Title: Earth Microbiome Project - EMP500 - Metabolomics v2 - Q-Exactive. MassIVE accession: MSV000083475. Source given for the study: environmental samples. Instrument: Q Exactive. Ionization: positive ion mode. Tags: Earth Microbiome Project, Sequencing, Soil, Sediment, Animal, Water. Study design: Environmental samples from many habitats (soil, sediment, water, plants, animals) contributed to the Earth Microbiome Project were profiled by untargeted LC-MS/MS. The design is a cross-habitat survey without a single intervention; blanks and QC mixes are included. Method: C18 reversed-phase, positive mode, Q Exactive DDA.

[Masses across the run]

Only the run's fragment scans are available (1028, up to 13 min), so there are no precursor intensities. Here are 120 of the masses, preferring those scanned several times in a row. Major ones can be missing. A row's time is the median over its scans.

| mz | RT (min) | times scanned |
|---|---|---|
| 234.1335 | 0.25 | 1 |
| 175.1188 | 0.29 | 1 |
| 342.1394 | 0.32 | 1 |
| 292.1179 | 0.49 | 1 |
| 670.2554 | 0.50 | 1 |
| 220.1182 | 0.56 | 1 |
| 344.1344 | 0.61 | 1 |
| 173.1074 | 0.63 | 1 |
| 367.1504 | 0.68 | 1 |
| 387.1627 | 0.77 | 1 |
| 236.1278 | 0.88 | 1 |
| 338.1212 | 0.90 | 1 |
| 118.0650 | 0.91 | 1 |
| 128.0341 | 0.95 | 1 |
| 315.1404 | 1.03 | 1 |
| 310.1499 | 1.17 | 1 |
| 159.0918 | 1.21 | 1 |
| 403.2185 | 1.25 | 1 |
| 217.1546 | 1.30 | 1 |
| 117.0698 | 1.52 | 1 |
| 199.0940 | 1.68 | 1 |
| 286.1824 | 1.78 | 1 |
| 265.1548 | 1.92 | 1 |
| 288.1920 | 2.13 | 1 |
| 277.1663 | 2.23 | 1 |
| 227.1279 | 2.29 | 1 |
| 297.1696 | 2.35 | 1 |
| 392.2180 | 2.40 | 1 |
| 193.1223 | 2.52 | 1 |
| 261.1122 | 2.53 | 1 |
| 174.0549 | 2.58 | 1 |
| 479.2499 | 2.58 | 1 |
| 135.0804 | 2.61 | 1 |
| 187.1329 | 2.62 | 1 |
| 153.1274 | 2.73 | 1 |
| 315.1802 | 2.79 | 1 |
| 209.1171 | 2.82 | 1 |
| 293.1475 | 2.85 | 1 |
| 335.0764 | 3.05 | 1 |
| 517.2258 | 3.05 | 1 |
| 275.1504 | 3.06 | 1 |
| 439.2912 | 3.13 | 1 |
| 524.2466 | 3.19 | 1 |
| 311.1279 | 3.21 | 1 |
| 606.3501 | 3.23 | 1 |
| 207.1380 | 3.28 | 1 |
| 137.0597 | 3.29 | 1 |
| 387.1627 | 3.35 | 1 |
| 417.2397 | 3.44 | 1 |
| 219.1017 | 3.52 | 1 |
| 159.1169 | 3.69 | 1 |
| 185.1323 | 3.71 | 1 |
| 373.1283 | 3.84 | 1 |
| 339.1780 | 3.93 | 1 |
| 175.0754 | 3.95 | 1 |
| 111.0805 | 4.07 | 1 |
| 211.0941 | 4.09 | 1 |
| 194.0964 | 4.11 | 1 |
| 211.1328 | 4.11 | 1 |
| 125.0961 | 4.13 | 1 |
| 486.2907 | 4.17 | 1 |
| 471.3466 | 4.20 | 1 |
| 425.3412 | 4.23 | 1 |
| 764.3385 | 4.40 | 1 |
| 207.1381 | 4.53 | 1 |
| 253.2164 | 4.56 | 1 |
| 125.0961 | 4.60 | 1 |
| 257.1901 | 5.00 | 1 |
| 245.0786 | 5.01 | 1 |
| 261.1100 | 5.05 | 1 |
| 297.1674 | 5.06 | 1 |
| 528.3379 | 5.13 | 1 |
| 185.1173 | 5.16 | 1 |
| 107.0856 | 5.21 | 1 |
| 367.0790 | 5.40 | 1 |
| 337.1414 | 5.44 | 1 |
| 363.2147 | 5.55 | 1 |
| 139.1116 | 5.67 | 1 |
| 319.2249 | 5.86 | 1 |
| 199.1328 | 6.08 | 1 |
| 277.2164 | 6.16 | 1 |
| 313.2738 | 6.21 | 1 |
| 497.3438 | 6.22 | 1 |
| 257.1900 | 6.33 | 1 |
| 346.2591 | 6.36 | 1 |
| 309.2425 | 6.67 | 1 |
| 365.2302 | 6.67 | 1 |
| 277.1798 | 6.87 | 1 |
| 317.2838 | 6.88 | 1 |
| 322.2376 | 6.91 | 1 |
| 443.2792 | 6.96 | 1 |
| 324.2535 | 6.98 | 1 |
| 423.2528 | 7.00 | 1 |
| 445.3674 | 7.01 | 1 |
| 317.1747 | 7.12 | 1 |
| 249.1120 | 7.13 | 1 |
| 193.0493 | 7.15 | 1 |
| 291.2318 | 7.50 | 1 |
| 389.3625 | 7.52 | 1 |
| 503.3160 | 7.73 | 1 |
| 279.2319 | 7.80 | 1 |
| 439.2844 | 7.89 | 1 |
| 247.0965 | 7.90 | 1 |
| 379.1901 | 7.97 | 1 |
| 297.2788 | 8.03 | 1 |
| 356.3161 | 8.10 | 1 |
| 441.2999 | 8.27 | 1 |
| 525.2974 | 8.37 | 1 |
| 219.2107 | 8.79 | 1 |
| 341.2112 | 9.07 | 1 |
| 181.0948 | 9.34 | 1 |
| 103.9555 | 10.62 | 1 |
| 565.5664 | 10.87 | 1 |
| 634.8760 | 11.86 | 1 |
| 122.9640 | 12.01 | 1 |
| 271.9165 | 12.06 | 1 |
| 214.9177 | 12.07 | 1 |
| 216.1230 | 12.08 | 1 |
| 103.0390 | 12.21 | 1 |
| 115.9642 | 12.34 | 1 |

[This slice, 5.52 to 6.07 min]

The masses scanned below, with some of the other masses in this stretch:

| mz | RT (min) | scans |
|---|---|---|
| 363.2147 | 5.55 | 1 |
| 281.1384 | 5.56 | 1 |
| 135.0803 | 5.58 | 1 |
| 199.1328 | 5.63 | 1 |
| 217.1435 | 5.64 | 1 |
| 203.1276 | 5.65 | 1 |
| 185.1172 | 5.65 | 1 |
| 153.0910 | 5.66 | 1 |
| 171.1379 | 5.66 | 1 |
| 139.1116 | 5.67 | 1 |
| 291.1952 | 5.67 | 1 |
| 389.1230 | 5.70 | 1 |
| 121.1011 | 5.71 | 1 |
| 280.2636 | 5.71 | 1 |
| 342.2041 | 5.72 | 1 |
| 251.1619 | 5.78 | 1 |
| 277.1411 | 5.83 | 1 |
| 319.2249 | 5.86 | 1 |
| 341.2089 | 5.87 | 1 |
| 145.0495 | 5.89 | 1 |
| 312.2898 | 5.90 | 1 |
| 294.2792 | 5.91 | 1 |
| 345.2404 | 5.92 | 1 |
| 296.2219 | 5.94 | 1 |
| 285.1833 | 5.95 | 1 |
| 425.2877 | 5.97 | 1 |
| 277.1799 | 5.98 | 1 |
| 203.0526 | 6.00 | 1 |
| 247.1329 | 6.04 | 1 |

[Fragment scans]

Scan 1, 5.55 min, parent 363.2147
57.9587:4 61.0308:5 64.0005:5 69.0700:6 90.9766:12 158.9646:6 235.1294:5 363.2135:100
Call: Ion formula probably C19H32NaO5+. A better scan would help confirm this.

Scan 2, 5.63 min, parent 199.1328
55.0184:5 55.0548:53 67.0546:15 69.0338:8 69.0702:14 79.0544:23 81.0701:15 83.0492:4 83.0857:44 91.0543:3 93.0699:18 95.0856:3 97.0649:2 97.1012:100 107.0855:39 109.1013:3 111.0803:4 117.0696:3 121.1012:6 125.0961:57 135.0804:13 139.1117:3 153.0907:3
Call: The ion is C11H19O3+. Estimated probability 1.00.
Peak assignments: 55.0184: C3H3O+; 55.0548: C4H7+; 67.0546: C5H7+; 69.0338: C4H5O+; 69.0702: C5H9+; 79.0544: C6H7+; 81.0701: C6H9+; 83.0492: C5H7O+; 83.0857: C6H11+; 93.0699: C7H9+; 97.1012: C7H13+; 107.0855: C8H11+ (C3H8O3 lost); 111.0803: C7H11O+ (C4H8O2 lost); 121.1012: C9H13+ (C2H6O3 lost); 125.0961: C8H13O+ (C3H6O2 lost); 135.0804: C9H11O+

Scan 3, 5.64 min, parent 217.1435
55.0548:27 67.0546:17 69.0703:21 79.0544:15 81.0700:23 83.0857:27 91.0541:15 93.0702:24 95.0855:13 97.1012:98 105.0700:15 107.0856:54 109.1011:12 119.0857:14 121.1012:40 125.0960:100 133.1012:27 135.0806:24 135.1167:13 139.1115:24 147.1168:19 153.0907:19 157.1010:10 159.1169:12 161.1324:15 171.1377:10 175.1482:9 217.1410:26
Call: Tentatively the lipid MG 8:0;O (C11H22O5, [M+H-H2O]+). Estimated probability 0.66.
Peak assignments: 55.0548: C4H7+; 67.0546: C5H7+; 69.0703: C5H9+; 79.0544: C6H7+; 81.0700: C6H9+; 83.0857: C6H11+; 91.0541: C7H7+; 93.0702: C7H9+; 95.0855: C7H11+; 97.1012: C7H13+; 105.0700: C8H9+; 107.0856: C8H11+; 109.1011: C8H13+; 119.0857: C9H11+; 121.1012: C9H13+; 125.0960: C8H13O+ (C3H8O3 lost); 133.1012: C10H13+; 135.0806: C9H11O+; 135.1167: C10H15+; 139.1115: C9H15O+ (C2H6O3 lost); 153.0907: C9H13O2+; 171.1377: C10H19O2+ (CH2O2 lost); 217.1410: C11H21O4+ precursor

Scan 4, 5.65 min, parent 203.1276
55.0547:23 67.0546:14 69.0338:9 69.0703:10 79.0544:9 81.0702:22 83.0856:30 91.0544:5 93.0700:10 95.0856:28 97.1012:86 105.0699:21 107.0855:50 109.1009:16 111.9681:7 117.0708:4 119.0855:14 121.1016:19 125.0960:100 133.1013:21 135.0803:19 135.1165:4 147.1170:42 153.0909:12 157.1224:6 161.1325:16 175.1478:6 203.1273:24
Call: Likely formula C10H18O4 ([M+H]+, ion C10H19O4+). Estimated probability 0.98.
Ranked candidates for C10H18O4 [M+H]+: COC(=O)CCCCCCCC(=O)O, p=0.16; Sebacic acid, O=C(O)CCCCCCCCC(=O)O, p=0.15; not listed, p=0.69
Peak assignments: 55.0547: C4H7+; 67.0546: C5H7+; 69.0338: C4H5O+; 69.0703: C5H9+; 79.0544: C6H7+; 81.0702: C6H9+; 83.0856: C6H11+; 91.0544: C7H7+; 93.0700: C7H9+; 95.0856: C7H11+; 97.1012: C7H13+; 105.0699: C8H9+; 107.0855: C8H11+; 109.1009: C8H13+ (C2H6O4 lost); 117.0708: C9H9+; 119.0855: C9H11+; 121.1016: C9H13+; 125.0960: C8H13O+ (C2H6O3 lost); 135.0803: C9H11O+; 153.0909: C9H13O2+; 157.1224: C9H17O2+ (CH2O2 lost); 203.1273: C10H19O4+ precursor

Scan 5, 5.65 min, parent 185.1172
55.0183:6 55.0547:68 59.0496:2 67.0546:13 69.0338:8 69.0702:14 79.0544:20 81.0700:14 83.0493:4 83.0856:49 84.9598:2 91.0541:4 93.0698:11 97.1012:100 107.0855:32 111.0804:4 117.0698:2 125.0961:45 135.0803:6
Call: Elutes with scan 4, and together they fit one molecule, C10H18O4, as [M+H]+ there and [M+H-H2O]+ here. The ion is then C10H17O3+.
Peak assignments: 55.0183: C3H3O+; 55.0547: C4H7+; 59.0496: C3H7O+; 67.0546: C5H7+; 69.0338: C4H5O+; 69.0702: C5H9+; 79.0544: C6H7+; 81.0700: C6H9+; 83.0493: C5H7O+; 83.0856: C6H11+; 91.0541: C7H7+; 93.0698: C7H9+ (C3H8O3 lost); 97.1012: C7H13+ (C3H4O3 lost); 107.0855: C8H11+ (C2H6O3 lost); 111.0804: C7H11O+ (C3H6O2 lost); 125.0961: C8H13O+ (C2H4O2 lost); 135.0803: C9H11O+

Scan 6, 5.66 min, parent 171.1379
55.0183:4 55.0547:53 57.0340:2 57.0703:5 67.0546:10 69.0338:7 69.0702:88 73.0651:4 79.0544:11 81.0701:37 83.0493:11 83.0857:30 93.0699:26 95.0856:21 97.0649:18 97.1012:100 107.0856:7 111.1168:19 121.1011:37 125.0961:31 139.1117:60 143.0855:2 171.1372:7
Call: Tentatively the lipid FA 9:1 methyl ester (C10H18O2, [M+H]+). Estimated probability 0.52.
Peak assignments: 55.0547: C4H7+; 57.0703: C4H9+; 67.0546: C5H7+; 69.0338: C4H5O+; 69.0702: C5H9+; 79.0544: C6H7+; 81.0701: C6H9+ (C4H10O2 lost); 83.0493: C5H7O+ (C5H12O lost); 83.0857: C6H11+ (C4H8O2 lost); 93.0699: C7H9+; 95.0856: C7H11+ (C3H8O2 lost); 97.0649: C6H9O+ (C4H10O lost); 97.1012: C7H13+ (C3H6O2 lost); 107.0856: C8H11+; 111.1168: C8H15+ (C2H4O2 lost); 121.1011: C9H13+; 125.0961: C8H13O+ (C2H6O lost); 139.1117: C9H15O+ (CH4O lost); 171.1372: C10H19O2+ precursor

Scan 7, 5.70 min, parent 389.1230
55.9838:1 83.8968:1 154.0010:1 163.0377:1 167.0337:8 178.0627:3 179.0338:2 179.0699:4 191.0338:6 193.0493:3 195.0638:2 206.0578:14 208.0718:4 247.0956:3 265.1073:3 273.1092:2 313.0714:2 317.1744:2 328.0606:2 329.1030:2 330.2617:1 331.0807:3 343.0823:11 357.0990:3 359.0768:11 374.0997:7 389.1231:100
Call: Ion formula probably C20H21O8+. Estimated probability 0.79.
Peak assignments: 167.0337: C8H7O4+; 178.0627: C10H10O3+•; 179.0338: C9H7O4+; 179.0699: C10H11O3+; 191.0338: C10H7O4+; 193.0493: C10H9O4+; 206.0578: C11H10O4+•; 247.0956: C14H15O4+; 265.1073: C14H17O5+; 313.0714: C17H13O6+ (C3H8O2 lost); 329.1030: C18H17O6+ (C2H4O2 lost); 331.0807: C17H15O7+ (C3H6O lost); 343.0823: C18H15O7+ (C2H6O lost); 359.0768: C18H15O8+ (C2H6 lost); 374.0997: C19H18O8+•; 389.1231: C20H21O8+ precursor

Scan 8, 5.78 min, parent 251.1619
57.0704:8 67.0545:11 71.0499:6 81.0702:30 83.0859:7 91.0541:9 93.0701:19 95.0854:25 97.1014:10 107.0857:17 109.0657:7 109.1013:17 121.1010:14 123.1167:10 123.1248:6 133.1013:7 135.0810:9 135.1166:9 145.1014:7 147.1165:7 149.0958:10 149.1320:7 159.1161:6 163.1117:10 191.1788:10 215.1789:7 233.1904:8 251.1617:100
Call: Small ions: 149.1320 C11H17+, 149.0958 C10H13O+, 147.1165 C11H15+, 123.1167 C9H15+, 109.1013 C8H13+, 97.1014 C7H13+, 95.0854 C7H11+, 83.0859 C6H11+, 81.0702 C6H9+, 67.0545 C5H7+, 57.0704 C4H9+.

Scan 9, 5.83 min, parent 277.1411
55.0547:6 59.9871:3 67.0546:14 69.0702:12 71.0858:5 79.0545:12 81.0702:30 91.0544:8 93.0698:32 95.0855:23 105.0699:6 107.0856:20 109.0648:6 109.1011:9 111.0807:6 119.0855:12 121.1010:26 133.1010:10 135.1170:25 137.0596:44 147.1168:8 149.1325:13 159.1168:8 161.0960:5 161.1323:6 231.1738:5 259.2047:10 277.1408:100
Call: The ion is C14H22NaO4+. Another ion of the same compound would help confirm this. Estimated probability 0.97.
Peak assignments: 55.0547: C4H7+; 67.0546: C5H7+; 69.0702: C5H9+; 71.0858: C5H11+; 79.0545: C6H7+; 81.0702: C6H9+; 91.0544: C7H7+; 93.0698: C7H9+; 95.0855: C7H11+; 105.0699: C8H9+; 107.0856: C8H11+; 109.0648: C7H9O+; 109.1011: C8H13+; 111.0807: C7H11O+; 119.0855: C9H11+; 121.1010: C9H13+; 133.1010: C10H13+; 135.1170: C10H15+; 137.0596: C8H9O2+; 147.1168: C11H15+; 149.1325: C11H17+; 159.1168: C12H15+; 161.0960: C11H13O+; 161.1323: C12H17+; 277.1408: C14H22NaO4+ precursor

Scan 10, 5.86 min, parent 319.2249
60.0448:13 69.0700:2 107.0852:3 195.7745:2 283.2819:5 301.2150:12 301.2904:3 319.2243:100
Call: The ion is C18H32NaO3+. A better scan would help confirm this.

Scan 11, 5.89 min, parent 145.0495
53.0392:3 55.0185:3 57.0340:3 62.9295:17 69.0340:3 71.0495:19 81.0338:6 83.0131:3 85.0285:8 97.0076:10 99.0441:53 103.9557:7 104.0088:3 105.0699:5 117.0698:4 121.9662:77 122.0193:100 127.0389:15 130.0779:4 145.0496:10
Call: The ion is C6H9O4+. Much of the strong signal is not assigned to this ion.

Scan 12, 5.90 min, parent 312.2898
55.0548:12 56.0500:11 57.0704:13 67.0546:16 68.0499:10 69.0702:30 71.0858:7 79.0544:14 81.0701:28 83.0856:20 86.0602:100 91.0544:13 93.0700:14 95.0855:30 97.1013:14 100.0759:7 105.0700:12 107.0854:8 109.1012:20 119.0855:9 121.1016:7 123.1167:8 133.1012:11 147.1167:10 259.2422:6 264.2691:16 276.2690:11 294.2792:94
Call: Tentatively the lipid SPB 19:2;O2 (C19H37NO2, [M+H]+). Estimated probability 0.88.
Peak assignments: 55.0548: C4H7+; 56.0500: C3H6N+; 57.0704: C4H9+; 67.0546: C5H7+; 68.0499: C4H6N+; 69.0702: C5H9+; 71.0858: C5H11+; 79.0544: C6H7+; 81.0701: C6H9+; 83.0856: C6H11+; 86.0602: C4H8NO+; 91.0544: C7H7+; 93.0700: C7H9+; 95.0855: C7H11+; 97.1013: C7H13+; 100.0759: C5H10NO+; 105.0700: C8H9+; 107.0854: C8H11+; 109.1012: C8H13+; 119.0855: C9H11+; 121.1016: C9H13+; 123.1167: C9H15+; 133.1012: C10H13+; 147.1167: C11H15+; 259.2422: C19H31+ (2 H2O + NH3 lost); 264.2691: C18H34N+ (CH4O2 lost); 276.2690: C19H34N+ (2 H2O lost); 294.2792: C19H36NO+ (H2O lost)

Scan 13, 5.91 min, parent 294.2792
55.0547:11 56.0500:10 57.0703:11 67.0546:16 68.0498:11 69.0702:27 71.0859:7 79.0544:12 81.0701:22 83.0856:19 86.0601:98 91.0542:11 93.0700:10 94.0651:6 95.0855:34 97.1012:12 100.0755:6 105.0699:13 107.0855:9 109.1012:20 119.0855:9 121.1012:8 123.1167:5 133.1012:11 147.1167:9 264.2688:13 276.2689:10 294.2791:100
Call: Elutes with scan 12, and together they fit one molecule, C19H37NO2, as [M+H]+ there and [M+H-H2O]+ here. So this ion is probably C19H36NO+.
Peak assignments: 55.0547: C4H7+; 56.0500: C3H6N+; 57.0703: C4H9+; 67.0546: C5H7+; 68.0498: C4H6N+; 69.0702: C5H9+; 71.0859: C5H11+; 79.0544: C6H7+; 81.0701: C6H9+; 83.0856: C6H11+; 86.0601: C4H8NO+; 91.0542: C7H7+; 93.0700: C7H9+; 94.0651: C6H8N+; 95.0855: C7H11+; 97.1012: C7H13+; 100.0755: C5H10NO+; 105.0699: C8H9+; 107.0855: C8H11+; 109.1012: C8H13+; 119.0855: C9H11+; 121.1012: C9H13+; 123.1167: C9H15+; 133.1012: C10H13+; 147.1167: C11H15+; 264.2688: C18H34N+ (CH2O lost); 276.2689: C19H34N+ (H2O lost); 294.2791: C19H36NO+ precursor

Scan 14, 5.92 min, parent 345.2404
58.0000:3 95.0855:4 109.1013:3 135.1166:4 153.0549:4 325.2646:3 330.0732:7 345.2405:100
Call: Ion formula probably C20H34NaO3+. A better scan would help confirm this. Estimated probability 0.71.
Peak assignments: 95.0855: C7H11+; 109.1013: C8H13+; 135.1166: C10H15+; 153.0549: C8H9O3+; 345.2405: C20H34NaO3+ precursor

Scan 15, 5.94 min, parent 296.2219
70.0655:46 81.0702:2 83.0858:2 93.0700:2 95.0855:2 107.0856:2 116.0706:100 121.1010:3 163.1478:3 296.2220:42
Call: The ion is C17H30NO3+. Estimated probability 0.99.
Peak assignments: 70.0655: C4H8N+; 116.0706: C5H10NO2+; 296.2220: C17H30NO3+ precursor

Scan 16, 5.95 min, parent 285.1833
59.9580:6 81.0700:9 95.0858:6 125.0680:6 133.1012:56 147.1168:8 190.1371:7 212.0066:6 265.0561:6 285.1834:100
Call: Ion formula probably C17H26NaO2+. Another ion of the same compound would help confirm this. Estimated probability 0.58.
Peak assignments: 81.0700: C6H9+; 95.0858: C7H11+; 133.1012: C10H13+; 147.1168: C11H15+; 285.1834: C17H26NaO2+ precursor

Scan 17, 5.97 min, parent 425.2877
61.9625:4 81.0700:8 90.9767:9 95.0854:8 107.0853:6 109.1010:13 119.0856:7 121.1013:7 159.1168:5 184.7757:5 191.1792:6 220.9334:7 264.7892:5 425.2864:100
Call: Ion formula probably C22H42NaO6+. Another ion of the same compound would help confirm this. Estimated probability 0.67.
Peak assignments: 81.0700: C6H9+; 95.0854: C7H11+; 107.0853: C8H11+; 109.1010: C8H13+; 119.0856: C9H11+; 121.1013: C9H13+; 159.1168: C12H15+; 191.1792: C14H23+; 425.2864: C22H42NaO6+ precursor

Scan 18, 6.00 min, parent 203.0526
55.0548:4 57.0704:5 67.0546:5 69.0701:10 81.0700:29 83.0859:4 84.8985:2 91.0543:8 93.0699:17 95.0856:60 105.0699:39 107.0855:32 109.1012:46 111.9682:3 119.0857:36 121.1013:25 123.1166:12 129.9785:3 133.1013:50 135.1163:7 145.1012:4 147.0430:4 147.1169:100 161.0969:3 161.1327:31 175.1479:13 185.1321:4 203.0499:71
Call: Ion formula probably C6H12NaO6+. This spectrum alone may not be enough to confirm it. Much of the strong signal is not assigned to this ion.

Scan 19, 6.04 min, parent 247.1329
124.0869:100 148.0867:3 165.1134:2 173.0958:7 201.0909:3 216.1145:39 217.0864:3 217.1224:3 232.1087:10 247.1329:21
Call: The ion is C15H19O3+.

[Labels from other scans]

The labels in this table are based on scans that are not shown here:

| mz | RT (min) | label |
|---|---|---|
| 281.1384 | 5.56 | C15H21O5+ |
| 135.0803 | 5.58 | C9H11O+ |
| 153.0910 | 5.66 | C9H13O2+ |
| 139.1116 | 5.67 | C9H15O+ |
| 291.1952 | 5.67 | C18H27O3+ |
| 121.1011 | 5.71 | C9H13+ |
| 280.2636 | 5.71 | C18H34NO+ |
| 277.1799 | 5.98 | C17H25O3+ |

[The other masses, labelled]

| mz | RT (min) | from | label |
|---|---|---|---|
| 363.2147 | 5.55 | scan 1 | tentatively C19H32NaO5+ |
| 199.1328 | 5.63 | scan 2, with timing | probably [M+H-2H2O]+ of the molecule that gives 217.1435 (tentatively MG 8:0;O) |
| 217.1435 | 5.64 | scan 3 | tentatively MG 8:0;O, C11H22O5 [M+H-H2O]+ |
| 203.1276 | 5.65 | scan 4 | probably C10H18O4 [M+H]+ |
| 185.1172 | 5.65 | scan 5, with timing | probably [M+H-H2O]+ of the molecule that gives 203.1276 (C10H18O4) |
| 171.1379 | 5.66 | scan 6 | tentatively FA 9:1 methyl ester, C10H18O2 [M+H]+ |
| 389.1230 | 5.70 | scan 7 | tentatively C20H21O8+ |
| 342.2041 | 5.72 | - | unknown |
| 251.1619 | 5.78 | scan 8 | unknown |
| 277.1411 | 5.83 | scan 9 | probably C14H22NaO4+ |
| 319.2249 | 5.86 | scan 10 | probably C18H32NaO3+ |
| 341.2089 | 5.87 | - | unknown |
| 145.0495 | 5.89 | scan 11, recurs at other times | probably C6H9O4+ (the spectrum may be mixed) (perhaps background, or a peak's tail) |
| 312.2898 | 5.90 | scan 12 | tentatively SPB 19:2;O2, C19H37NO2 [M+H]+ |
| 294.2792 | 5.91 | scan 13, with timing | probably [M+H-H2O]+ of the molecule that gives 312.2898 (tentatively SPB 19:2;O2) |
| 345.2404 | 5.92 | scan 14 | tentatively C20H34NaO3+ |
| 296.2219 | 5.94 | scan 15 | C17H30NO3+ |
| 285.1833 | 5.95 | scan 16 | tentatively C17H26NaO2+ |
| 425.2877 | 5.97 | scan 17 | tentatively C22H42NaO6+ |
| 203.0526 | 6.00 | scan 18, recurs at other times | tentatively C6H12NaO6+ (the spectrum may be mixed) (perhaps background, or a peak's tail) |
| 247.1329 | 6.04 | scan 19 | probably C15H19O3+ |

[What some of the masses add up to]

- At 5.64 min, 2 masses probably come from one molecule, tentatively MG 8:0;O (C11H22O5): 217.1435 [M+H-H2O]+ and 199.1328 [M+H-2H2O]+.
- At 5.65 min, 2 masses probably come from one molecule, C10H18O4: 203.1276 [M+H]+ and 185.1172 [M+H-H2O]+.
- At 5.90 min, 2 masses probably come from one molecule, tentatively SPB 19:2;O2 (C19H37NO2): 312.2898 [M+H]+ and 294.2792 [M+H-H2O]+.